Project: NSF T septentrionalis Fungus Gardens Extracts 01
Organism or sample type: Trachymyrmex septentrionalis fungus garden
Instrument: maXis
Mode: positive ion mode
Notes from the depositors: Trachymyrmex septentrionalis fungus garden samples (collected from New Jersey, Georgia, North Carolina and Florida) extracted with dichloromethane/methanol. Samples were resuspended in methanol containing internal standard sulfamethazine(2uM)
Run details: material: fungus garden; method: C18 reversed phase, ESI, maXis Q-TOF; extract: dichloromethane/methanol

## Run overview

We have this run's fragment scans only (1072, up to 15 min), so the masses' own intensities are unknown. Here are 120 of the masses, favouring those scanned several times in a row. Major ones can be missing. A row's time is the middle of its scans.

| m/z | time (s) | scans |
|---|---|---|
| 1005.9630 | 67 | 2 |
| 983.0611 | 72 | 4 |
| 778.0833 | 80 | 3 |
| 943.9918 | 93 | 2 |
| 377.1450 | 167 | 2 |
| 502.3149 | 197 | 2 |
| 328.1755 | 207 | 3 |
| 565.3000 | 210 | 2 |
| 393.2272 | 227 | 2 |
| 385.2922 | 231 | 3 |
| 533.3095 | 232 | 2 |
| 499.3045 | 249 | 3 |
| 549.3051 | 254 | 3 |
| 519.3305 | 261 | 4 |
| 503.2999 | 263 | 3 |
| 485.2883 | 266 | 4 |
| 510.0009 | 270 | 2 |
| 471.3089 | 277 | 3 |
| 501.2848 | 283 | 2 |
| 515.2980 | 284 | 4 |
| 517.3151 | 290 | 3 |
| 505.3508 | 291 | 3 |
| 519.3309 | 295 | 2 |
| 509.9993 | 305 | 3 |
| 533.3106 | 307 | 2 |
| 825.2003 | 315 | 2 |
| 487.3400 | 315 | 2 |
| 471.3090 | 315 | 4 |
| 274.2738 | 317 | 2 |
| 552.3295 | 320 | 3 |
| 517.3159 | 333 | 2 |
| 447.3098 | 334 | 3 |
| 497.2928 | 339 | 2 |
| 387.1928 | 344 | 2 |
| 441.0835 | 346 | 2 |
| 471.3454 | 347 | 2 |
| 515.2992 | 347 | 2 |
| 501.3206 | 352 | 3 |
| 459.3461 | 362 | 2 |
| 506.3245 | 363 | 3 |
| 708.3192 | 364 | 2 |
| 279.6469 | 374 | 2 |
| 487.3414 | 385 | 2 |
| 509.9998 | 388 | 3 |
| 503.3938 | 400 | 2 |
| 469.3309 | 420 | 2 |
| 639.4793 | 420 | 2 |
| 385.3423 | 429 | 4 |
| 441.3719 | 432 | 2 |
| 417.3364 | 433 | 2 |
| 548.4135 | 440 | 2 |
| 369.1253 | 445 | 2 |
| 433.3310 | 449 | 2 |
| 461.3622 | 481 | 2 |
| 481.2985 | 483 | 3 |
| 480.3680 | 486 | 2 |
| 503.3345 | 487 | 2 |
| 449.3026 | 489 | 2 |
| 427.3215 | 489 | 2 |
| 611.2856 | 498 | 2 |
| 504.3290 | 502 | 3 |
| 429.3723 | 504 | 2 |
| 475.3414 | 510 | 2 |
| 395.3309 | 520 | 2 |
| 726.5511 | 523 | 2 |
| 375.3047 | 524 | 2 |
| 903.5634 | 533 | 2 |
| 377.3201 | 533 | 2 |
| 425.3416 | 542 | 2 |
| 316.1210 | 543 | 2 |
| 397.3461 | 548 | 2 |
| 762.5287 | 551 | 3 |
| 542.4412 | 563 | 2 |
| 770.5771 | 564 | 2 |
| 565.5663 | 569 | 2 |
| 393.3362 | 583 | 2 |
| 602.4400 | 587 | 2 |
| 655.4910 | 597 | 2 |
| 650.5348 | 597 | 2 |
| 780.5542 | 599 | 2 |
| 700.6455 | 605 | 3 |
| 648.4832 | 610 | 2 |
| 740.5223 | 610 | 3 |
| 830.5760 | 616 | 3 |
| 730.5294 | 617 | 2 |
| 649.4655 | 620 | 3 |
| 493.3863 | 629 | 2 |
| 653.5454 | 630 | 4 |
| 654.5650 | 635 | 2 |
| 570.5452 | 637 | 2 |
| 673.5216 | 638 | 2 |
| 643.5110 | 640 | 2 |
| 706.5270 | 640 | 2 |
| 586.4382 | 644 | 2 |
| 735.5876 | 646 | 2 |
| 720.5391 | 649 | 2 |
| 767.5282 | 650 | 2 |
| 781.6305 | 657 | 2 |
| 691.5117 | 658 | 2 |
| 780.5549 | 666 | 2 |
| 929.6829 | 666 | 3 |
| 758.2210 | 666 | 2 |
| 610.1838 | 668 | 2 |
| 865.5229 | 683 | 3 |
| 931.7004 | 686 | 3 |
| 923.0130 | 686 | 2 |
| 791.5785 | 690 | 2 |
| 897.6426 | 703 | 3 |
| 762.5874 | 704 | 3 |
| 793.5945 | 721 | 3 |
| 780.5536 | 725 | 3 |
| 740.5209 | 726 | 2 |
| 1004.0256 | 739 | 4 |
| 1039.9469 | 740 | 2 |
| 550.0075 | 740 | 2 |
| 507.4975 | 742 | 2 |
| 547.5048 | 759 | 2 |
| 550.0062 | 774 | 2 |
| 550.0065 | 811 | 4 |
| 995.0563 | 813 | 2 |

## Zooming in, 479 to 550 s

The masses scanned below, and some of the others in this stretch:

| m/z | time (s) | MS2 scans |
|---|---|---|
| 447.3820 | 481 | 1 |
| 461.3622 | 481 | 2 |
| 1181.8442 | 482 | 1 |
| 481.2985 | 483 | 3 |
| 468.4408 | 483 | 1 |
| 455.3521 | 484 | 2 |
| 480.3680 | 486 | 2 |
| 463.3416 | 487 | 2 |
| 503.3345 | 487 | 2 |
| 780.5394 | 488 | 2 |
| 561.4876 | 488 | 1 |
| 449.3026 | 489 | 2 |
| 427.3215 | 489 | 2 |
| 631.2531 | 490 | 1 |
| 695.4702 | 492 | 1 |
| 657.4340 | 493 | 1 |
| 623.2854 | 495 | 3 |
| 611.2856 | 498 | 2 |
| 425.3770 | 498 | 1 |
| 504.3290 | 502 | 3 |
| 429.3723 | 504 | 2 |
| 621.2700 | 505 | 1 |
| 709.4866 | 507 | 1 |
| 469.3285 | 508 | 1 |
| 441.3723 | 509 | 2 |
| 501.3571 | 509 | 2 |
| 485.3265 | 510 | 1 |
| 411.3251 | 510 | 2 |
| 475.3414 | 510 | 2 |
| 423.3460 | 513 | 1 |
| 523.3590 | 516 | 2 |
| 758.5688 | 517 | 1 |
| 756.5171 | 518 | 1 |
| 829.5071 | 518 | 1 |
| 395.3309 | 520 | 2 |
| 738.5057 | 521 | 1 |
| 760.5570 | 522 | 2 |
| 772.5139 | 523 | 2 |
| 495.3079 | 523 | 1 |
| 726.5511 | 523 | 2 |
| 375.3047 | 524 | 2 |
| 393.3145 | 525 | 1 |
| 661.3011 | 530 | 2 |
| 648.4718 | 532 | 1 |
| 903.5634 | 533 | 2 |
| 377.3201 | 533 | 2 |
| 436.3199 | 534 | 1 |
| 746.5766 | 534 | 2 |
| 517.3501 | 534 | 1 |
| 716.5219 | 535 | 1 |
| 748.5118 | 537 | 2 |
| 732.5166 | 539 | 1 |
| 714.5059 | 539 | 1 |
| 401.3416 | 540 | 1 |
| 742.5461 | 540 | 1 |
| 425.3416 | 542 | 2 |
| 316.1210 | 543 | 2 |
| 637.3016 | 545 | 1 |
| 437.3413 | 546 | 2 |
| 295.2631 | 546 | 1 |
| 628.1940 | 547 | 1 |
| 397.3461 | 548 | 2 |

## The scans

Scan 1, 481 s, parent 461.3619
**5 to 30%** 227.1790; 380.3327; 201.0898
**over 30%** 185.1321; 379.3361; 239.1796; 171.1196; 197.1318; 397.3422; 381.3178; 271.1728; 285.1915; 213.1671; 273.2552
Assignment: Ion formula C29H49O4+; adduct and structure open. Much of the strong signal is not assigned to this ion.

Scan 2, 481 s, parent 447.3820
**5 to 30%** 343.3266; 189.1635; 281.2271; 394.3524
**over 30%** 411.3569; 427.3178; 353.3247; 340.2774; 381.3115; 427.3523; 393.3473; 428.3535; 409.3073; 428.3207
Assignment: Best ion formula, uncertain: C29H51O3+. Much of the strong signal is not assigned to this ion.

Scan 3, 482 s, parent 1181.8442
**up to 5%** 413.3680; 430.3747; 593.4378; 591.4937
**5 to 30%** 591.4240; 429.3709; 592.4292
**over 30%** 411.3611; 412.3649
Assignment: Ion formula C70H117O14+; adduct and structure open. Confidence 0.92.
Fragment ions: m/z 411.3611 C29H47O+ | m/z 429.3709 C29H49O2+

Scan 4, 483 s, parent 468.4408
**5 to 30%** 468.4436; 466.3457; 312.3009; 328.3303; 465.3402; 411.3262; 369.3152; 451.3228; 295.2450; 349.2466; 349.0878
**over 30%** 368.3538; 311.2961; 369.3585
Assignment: Best ion formula, uncertain: C29H58NO3+.

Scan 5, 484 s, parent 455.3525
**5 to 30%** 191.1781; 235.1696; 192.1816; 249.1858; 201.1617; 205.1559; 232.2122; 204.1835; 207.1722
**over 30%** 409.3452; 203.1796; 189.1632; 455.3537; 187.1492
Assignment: Ion formula C30H47O3+; adduct and structure open. Confidence 1.00. Class: Prenol lipids.
Fragment ions: m/z 189.1632 C14H21+ | m/z 203.1796 C15H23+ | m/z 235.1696 C15H23O2+ | m/z 249.1858 C16H25O2+ | m/z 409.3452 C29H45O+ (CH2O2 lost) | m/z 455.3537 C30H47O3+ (precursor)
Candidates, with the chance of each: Hederagenin, CC1(C)CCC2(C(=O)O)CCC3(C)C(=CCC4C5(C)CCC(O)C(C)(CO)C5CCC43C)C2C1 as [M+H-H2O]+ (0.09) | Corosolic acid, CC1CCC2(C(=O)O)CCC3(C)C(=CCC4C5(C)CC(O)C(O)C(C)(C)C5CCC43C)C2C1C as [M+H-H2O]+ (0.08) | Pomolic acid, CC1CCC2(C(=O)O)CCC3(C)C(=CCC4C5(C)CCC(O)C(C)(C)C5CCC43C)C2C1(C)O as [M+H-H2O]+ (0.04) | C=C(C)C1CCC2(C(=O)O)CCC3(C)C(=CCC4C5(C)CCC(O)C(C)(C)C5CCC43C)C12 as [M+H]+ (0.04) | something else (0.75)

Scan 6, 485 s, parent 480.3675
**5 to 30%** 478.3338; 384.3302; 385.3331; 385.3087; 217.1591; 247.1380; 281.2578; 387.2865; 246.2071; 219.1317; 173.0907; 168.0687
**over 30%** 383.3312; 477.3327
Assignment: Best ion formula, uncertain: C28H50NO5+. Another ion of the same compound would help confirm this.

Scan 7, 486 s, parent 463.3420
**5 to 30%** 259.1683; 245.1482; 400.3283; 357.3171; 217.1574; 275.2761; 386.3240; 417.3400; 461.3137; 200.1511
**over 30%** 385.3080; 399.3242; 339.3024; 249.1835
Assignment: Ion formula C28H47O5+; adduct and structure open. Confidence 0.95.
Fragment ions: m/z 249.1835 C16H25O2+ | m/z 259.1683 C17H23O2+ | m/z 385.3080 C26H41O2+ (C2H6O3 lost) | m/z 399.3242 C27H43O2+ (CH2O2 + H2O lost)

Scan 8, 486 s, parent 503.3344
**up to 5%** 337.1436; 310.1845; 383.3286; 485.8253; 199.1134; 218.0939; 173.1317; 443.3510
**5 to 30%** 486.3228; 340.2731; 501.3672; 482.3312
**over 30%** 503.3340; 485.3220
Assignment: Best ion formula, uncertain: C28H48NaO6+. Confidence 0.64.
Fragment ions: m/z 173.1317 C13H17+ | m/z 340.2731 C22H37NaO+• | m/z 485.3220 C28H46NaO5+ (H2O lost) | m/z 503.3340 C28H48NaO6+ (precursor)

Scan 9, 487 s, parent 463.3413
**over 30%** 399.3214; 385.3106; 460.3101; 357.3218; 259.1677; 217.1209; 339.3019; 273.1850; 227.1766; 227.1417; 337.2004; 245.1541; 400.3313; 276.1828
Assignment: Best ion formula, uncertain: C28H47O5+. Much of the strong signal is not assigned to this ion.

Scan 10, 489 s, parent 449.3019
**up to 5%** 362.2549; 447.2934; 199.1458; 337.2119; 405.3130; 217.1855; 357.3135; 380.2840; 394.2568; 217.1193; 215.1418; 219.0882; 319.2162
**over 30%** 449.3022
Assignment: Best ion formula, uncertain: C28H42NaO3+. Another ion of the same compound would help confirm this.

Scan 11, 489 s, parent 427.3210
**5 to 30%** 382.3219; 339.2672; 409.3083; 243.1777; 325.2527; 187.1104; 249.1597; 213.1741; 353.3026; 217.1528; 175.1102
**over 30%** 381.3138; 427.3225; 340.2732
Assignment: Best ion formula, uncertain: C28H43O3+. Confidence 0.81.
Fragment ions: m/z 325.2527 C23H33O+ (C5H10O2 lost) | m/z 339.2672 C24H35O+ (C4H8O2 lost) | m/z 381.3138 C27H41O+ (CH2O2 lost) | m/z 382.3219 C27H42O+• | m/z 409.3083 C28H41O2+ (H2O lost) | m/z 427.3225 C28H43O3+ (precursor)

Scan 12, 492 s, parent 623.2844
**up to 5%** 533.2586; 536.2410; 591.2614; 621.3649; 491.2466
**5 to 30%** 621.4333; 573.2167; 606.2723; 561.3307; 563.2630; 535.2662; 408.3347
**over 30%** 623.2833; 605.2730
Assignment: Best ion formula, uncertain: C36H39N4O6+. A better scan would help confirm this.

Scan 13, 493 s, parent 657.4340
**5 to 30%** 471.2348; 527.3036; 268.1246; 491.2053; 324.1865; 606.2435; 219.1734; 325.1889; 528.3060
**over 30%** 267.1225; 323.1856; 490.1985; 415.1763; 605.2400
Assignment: Tentatively CC(C)(C)c1cc(CCC(=O)OCC(CO)(CO)COC(=O)CCc2cc(C(C)(C)C)c(O)c(C(C)(C)C)c2)cc(C(C)(C)C)c1O (C39H60O8, [M+H]+). Confidence 0.56. Class: Benzene and substituted derivatives.
Fragment ions: m/z 219.1734 C15H23O+ | m/z 267.1225 C14H19O5+ | m/z 323.1856 C18H27O5+ | m/z 415.1763 C23H27O7+
Candidates for C39H60O8 [M+H]+, with the chance of each: CC(C)(C)c1cc(CCC(=O)OCC(CO)(CO)COC(=O)CCc2cc(C(C)(C)C)c(O)c(C(C)(C)C)c2)cc(C(C)(C)C)c1O (0.56) | CC(C)(C)c1cc(CCC(=O)OCC(C)(COC(=O)CCc2cc(C(C)(C)C)c(O)c(C(C)(C)C)c2)C(O)O)cc(C(C)(C)C)c1O (0.03) | something else (0.41)

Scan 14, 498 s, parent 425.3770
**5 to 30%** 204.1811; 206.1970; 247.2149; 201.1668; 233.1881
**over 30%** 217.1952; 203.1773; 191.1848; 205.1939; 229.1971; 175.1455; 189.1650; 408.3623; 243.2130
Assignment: Ion formula C30H49O+; adduct and structure open. Much of the strong signal is not assigned to this ion.

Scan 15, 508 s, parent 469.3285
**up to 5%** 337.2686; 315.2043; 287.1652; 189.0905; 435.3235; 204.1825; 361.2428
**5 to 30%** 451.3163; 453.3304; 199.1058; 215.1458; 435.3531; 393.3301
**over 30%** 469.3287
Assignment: Best ion formula, uncertain: C28H46NaO4+.

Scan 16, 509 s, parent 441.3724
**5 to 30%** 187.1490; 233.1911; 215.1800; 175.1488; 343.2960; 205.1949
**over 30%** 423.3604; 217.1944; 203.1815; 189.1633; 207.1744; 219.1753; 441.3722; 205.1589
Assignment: Ion formula C30H49O2+; adduct and structure open. Confidence 1.00. Class: Prenol lipids.
Fragment ions: m/z 175.1488 C13H19+ | m/z 189.1633 C14H21+ | m/z 205.1589 C14H21O+ | m/z 205.1949 C15H25+ | m/z 207.1744 C14H23O+ | m/z 215.1800 C16H23+ | m/z 217.1944 C16H25+ | m/z 423.3604 C30H47O+ (H2O lost) | m/z 441.3722 C30H49O2+ (precursor)

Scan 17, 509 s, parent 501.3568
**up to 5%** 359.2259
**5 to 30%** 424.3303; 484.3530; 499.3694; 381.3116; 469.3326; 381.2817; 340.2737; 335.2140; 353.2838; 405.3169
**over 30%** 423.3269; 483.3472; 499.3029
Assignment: C31H49O5+; most likely C31H48O5 as [M+H]+. No structure assigned. Confidence 0.94.
Fragment ions: m/z 353.2838 C25H37O+ (C6H12O4 lost) | m/z 423.3269 C29H43O2+ (C2H6O3 lost) | m/z 469.3326 C30H45O4+ (CH4O lost) | m/z 483.3472 C31H47O4+ (H2O lost)

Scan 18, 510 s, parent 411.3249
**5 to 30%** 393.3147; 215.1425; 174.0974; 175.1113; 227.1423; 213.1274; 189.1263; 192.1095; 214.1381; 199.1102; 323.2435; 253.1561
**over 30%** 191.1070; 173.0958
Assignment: Ion formula C28H43O2+; adduct and structure open. Confidence 1.00. Class: Steroids and steroid derivatives.
Fragment ions: m/z 173.0958 C12H13O+ | m/z 175.1113 C12H15O+ | m/z 189.1263 C13H17O+ | m/z 191.1070 C12H15O2+ | m/z 213.1274 C15H17O+ (C13H26O lost) | m/z 215.1425 C15H19O+ (C13H24O lost) | m/z 227.1423 C16H19O+ (C12H24O lost) | m/z 393.3147 C28H41O+ (H2O lost)

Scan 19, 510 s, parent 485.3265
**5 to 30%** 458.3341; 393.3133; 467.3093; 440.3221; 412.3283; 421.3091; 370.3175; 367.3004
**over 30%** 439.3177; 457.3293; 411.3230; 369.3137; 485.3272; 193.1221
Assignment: C30H45O5+; most likely C30H44O5 as [M+H]+. No structure assigned.

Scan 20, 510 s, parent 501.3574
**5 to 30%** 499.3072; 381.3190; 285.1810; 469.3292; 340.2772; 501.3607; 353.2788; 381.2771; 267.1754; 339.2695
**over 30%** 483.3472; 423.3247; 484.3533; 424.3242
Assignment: C31H49O5+; most likely C31H48O5 as [M+H]+. No structure assigned. Confidence 0.93.
Fragment ions: m/z 339.2695 C24H35O+ (C7H14O4 lost) | m/z 381.2771 C26H37O2+ (C5H12O3 lost) | m/z 423.3247 C29H43O2+ (C2H6O3 lost) | m/z 469.3292 C30H45O4+ (CH4O lost) | m/z 483.3472 C31H47O4+ (H2O lost) | m/z 501.3607 C31H49O5+ (precursor)

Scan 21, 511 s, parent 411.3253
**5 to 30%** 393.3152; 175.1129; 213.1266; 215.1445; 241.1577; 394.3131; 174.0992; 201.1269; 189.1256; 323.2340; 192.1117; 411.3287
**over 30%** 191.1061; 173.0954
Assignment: C28H43O2+; most likely C28H42O2 as [M+H]+. No structure assigned. Confidence 0.95. Class: Steroids and steroid derivatives.
Fragment ions: m/z 173.0954 C12H13O+ | m/z 191.1061 C12H15O2+ | m/z 201.1269 C14H17O+ | m/z 213.1266 C15H17O+ (C13H26O lost) | m/z 241.1577 C17H21O+ (C11H22O lost) | m/z 393.3152 C28H41O+ (H2O lost) | m/z 411.3287 C28H43O2+ (precursor)
Candidates, with the chance of each: C=C(CCC(C)C1CCC2C3=C(CCC21C)C1(C)CCC(O)CC1=CC3=O)C(C)C as [M+H]+ (in silico) (0.18) | Ergosterol peroxide, CC(C)C(C)C=CC(C)C1CCC2C1(C)CCC1C23C=CC2(CC(O)CCC12C)OO3 as [M+H-H2O]+ (0.13) | something else (0.69)

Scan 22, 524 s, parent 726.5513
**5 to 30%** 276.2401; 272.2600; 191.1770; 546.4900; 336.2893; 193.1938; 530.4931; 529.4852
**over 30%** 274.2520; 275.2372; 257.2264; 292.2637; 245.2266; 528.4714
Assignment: Lipid HexCer 35:3;O3 (C41H75NO9, [M+H]+); chains and positions are not fixed. Confidence 0.91.
Fragment ions: m/z 245.2266 C18H29+ | m/z 257.2264 C19H29+ | m/z 274.2520 C19H32N+ | m/z 275.2372 C19H31O+ | m/z 292.2637 C19H34NO+ | m/z 336.2893 C21H38NO2+ | m/z 530.4931 C35H64NO2+ (C6H12O7 lost) | m/z 546.4900 C35H64NO3+ (C6H12O6 lost)

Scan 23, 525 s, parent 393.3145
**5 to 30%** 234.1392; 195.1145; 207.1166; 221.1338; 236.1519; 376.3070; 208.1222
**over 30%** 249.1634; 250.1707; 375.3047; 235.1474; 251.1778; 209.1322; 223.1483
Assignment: Best ion formula, uncertain: C28H41O+. Confidence 0.86.
Fragment ions: m/z 207.1166 C16H15+ (C12H26O lost) | m/z 209.1322 C16H17+ (C12H24O lost) | m/z 223.1483 C17H19+ (C11H22O lost) | m/z 234.1392 C18H18+• | m/z 235.1474 C18H19+ (C10H22O lost) | m/z 249.1634 C19H21+ (C9H20O lost) | m/z 250.1707 C19H22+• | m/z 375.3047 C28H39+ (H2O lost)

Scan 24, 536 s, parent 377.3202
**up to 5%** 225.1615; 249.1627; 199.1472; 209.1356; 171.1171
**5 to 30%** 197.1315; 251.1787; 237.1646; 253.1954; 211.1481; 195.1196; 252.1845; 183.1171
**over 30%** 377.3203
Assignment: Ion formula C28H41+; adduct and structure open. Confidence 0.97.
Fragment ions: m/z 171.1171 C13H15+ | m/z 183.1171 C14H15+ (C14H26 lost) | m/z 197.1315 C15H17+ (C13H24 lost) | m/z 199.1472 C15H19+ (C13H22 lost) | m/z 211.1481 C16H19+ (C12H22 lost) | m/z 237.1646 C18H21+ (C10H20 lost) | m/z 249.1627 C19H21+ (C9H20 lost) | m/z 251.1787 C19H23+ (C9H18 lost) | m/z 253.1954 C19H25+ (C9H16 lost) | m/z 377.3203 C28H41+ (precursor)
Candidates for C28H40 [M+H]+, with the chance of each: CC(C)C(C)C=CC(C)C1CCC2C3=CC=C4C=CCCC4(C)C3=CCC21C (0.10) | something else (0.90)

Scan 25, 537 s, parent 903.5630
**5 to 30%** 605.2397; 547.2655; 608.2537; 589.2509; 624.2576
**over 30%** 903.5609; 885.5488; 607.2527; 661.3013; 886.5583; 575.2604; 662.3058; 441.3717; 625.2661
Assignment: C55H75N4O7+; most likely C55H74N4O7 as [M+H]+. No structure assigned. Confidence 0.75. Class: Tetrapyrroles and derivatives.
Fragment ions: m/z 441.3717 C30H49O2+ | m/z 547.2655 C31H37N3O6+• | m/z 575.2604 C32H37N3O7+• | m/z 605.2397 C35H33N4O6+ | m/z 607.2527 C35H35N4O6+ | m/z 624.2576 C35H36N4O7+• | m/z 625.2661 C35H37N4O7+ | m/z 661.3013 C39H41N4O6+ | m/z 885.5488 C55H73N4O6+ (H2O lost) | m/z 886.5583 C55H74N4O6+• | m/z 903.5609 C55H75N4O7+ (precursor)
Candidates for C55H74N4O7 [M+H]+, with the chance of each: C=Cc1c(C)c2cc3nc(c4c5nc(cc6[nH]c(cc1[nH]2)c(C)c6CC)C(C)=C5C(=O)OC4(O)C(=O)OC)C(CCC(=O)OCC=C(C)CCCC(C)CCCC(C)CCCC(C)C)C3C (0.14) | C=Cc1c(C)c2cc3nc(c4c5nc(cc6[nH]c(cc1[nH]2)c(C)c6CC)C(C)=C5C1(O)OOC41C(=O)OC)C(CCC(=O)OCC=C(C)CCCC(C)CCCC(C)CCCC(C)C)C3C (0.04) | something else (0.82)

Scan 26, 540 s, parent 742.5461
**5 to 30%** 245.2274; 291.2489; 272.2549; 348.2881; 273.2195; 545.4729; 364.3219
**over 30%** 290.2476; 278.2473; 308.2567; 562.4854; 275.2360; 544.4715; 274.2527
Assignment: Lipid HexCer 35:3;O4 (C41H75NO10, [M+H]+); chains and positions are not fixed. Confidence 0.91.
Fragment ions: m/z 274.2527 C19H32N+ | m/z 275.2360 C19H31O+ | m/z 278.2473 C18H32NO+ | m/z 290.2476 C19H32NO+ | m/z 308.2567 C19H34NO2+ | m/z 348.2881 C22H38NO2+ | m/z 364.3219 C23H42NO2+ | m/z 544.4715 C35H62NO3+ (C6H14O7 lost)

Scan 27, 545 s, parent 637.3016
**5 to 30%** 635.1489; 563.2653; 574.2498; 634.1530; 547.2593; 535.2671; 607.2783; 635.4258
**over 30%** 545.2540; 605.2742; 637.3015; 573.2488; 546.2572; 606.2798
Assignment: C37H41N4O6+; most likely C37H40N4O6 as [M+H]+. No structure assigned. Confidence 0.96. Class: Tetrapyrroles and derivatives.
Fragment ions: m/z 545.2540 C34H33N4O3+ (C3H8O3 lost) | m/z 563.2653 C34H35N4O4+ (C3H6O2 lost) | m/z 573.2488 C35H33N4O4+ | m/z 605.2742 C36H37N4O5+ (CH4O lost) | m/z 637.3015 C37H41N4O6+ (precursor)
Candidates for C37H40N4O6 [M+H]+, with the chance of each: C=Cc1c(C)c2cc3[nH]c(cc4nc(c(CC(=O)OC)c5nc(cc1[nH]2)C(C)=C5C(=O)OC)C(CCC(=O)OC)C4C)c(C)c3C=C (0.33) | C=Cc1cc2cc3[nH]c(cc4nc(cc5nc(cc1[nH]2)C(C)=C5CCC(=O)OC)C(CCC(=O)OC)=C4C)c(C)c3CCC(=O)OC (0.03) | something else (0.64)

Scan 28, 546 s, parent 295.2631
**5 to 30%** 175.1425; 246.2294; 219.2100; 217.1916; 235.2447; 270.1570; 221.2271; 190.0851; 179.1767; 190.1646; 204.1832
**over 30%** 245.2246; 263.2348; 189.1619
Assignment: Ion formula C19H35O2+; adduct and structure open.

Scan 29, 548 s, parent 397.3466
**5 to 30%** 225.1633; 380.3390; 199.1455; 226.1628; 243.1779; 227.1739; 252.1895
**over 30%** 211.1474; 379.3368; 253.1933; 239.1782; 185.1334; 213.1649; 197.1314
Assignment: Ion formula C28H45O+; adduct and structure open. Confidence 0.97.
Fragment ions: m/z 197.1314 C15H17+ | m/z 211.1474 C16H19+ (C12H26O lost) | m/z 225.1633 C17H21+ (C11H24O lost) | m/z 239.1782 C18H23+ (C10H22O lost) | m/z 379.3368 C28H43+ (H2O lost)
Candidates for C28H44O [M+H]+, with the chance of each: Vitamin D2, C=C1CCC(O)CC1=CC=C1CCCC2(C)C1CCC2C(C)C=CC(C)C(C)C (0.24) | CC(C)C(C)C=CC(C)C1CCC2C1(C)CCCC21C2CC3=C(CCC(O)C3)C21 (0.18) | Ergosterol, CC(C)C(C)C=CC(C)C1CCC2C3=CC=C4CC(O)CCC4(C)C3CCC21C (0.17) | CC(C)C(C)C=CC(C)C1CCC2C1(C)CCCC21C2CC3=C(CC(O)CC3)C21 (0.09) | something else (0.32)

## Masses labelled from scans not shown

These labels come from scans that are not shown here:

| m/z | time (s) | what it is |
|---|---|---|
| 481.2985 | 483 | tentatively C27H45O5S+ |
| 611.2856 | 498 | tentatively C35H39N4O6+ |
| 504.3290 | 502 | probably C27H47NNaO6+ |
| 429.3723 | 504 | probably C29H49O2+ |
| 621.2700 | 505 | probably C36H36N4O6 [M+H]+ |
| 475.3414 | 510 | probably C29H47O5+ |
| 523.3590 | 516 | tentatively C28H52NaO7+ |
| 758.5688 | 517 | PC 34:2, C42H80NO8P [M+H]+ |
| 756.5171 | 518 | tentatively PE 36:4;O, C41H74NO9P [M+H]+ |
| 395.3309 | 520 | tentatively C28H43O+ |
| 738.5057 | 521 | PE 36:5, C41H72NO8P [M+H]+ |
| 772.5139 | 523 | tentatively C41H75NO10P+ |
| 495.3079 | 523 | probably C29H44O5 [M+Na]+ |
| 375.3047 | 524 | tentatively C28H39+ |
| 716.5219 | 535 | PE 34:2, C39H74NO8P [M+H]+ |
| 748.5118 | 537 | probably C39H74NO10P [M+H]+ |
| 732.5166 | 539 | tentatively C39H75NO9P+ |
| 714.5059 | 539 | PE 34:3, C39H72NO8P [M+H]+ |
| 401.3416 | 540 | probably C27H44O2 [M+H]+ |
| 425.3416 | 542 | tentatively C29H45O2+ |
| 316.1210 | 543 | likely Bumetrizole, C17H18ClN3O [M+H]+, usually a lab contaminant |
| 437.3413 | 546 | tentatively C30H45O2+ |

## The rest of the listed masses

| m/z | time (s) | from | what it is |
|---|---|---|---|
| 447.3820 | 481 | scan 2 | tentatively C29H51O3+ (the spectrum may be mixed) |
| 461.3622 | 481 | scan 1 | probably C29H49O4+ (the spectrum may be mixed) |
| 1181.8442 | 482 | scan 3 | C70H117O14+ |
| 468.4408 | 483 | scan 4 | tentatively C29H58NO3+ |
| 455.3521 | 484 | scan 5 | C30H47O3+ |
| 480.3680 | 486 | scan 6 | tentatively C28H50NO5+ |
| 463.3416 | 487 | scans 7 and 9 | C28H47O5+ |
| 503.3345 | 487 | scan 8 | tentatively C28H48NaO6+ |
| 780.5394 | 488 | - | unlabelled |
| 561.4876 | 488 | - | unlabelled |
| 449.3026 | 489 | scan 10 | tentatively C28H42NaO3+ |
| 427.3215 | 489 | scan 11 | tentatively C28H43O3+ |
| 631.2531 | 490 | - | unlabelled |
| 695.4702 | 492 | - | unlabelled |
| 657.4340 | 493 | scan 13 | tentatively CC(C)(C)c1cc(CCC(=O)OCC(CO)(CO)COC(=O)CCc2cc(C(C)(C)C)c(O)c(C(C)(C)C)c2)cc(C(C)(C)C)c1O, C39H60O8 [M+H]+, usually a lab contaminant |
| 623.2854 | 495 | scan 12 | tentatively C36H39N4O6+ |
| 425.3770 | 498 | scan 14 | probably C30H49O+ (the spectrum may be mixed) |
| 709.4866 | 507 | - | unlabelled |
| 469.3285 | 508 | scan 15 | tentatively C28H46NaO4+ |
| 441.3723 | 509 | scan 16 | C30H49O2+ |
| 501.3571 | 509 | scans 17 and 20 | probably C31H48O5 [M+H]+ |
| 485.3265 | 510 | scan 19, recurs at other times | probably C30H44O5 [M+H]+ (perhaps background, or a peak's tail) |
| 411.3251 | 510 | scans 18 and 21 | probably C28H42O2 [M+H]+ |
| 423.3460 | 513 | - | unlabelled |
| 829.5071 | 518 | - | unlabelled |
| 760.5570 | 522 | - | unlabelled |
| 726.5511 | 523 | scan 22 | HexCer 35:3;O3, C41H75NO9 [M+H]+ |
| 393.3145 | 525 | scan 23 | tentatively C28H41O+ |
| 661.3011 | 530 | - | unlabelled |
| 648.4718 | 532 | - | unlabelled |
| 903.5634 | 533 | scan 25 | probably C55H74N4O7 [M+H]+ |
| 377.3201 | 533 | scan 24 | C28H41+ |
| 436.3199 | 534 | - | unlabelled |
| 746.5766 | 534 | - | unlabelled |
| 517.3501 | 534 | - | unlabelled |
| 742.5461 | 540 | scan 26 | HexCer 35:3;O4, C41H75NO10 [M+H]+ |
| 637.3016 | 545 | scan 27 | probably C37H40N4O6 [M+H]+ |
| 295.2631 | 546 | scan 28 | probably C19H35O2+ |
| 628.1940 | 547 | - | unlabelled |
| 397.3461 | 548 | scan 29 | C28H45O+ |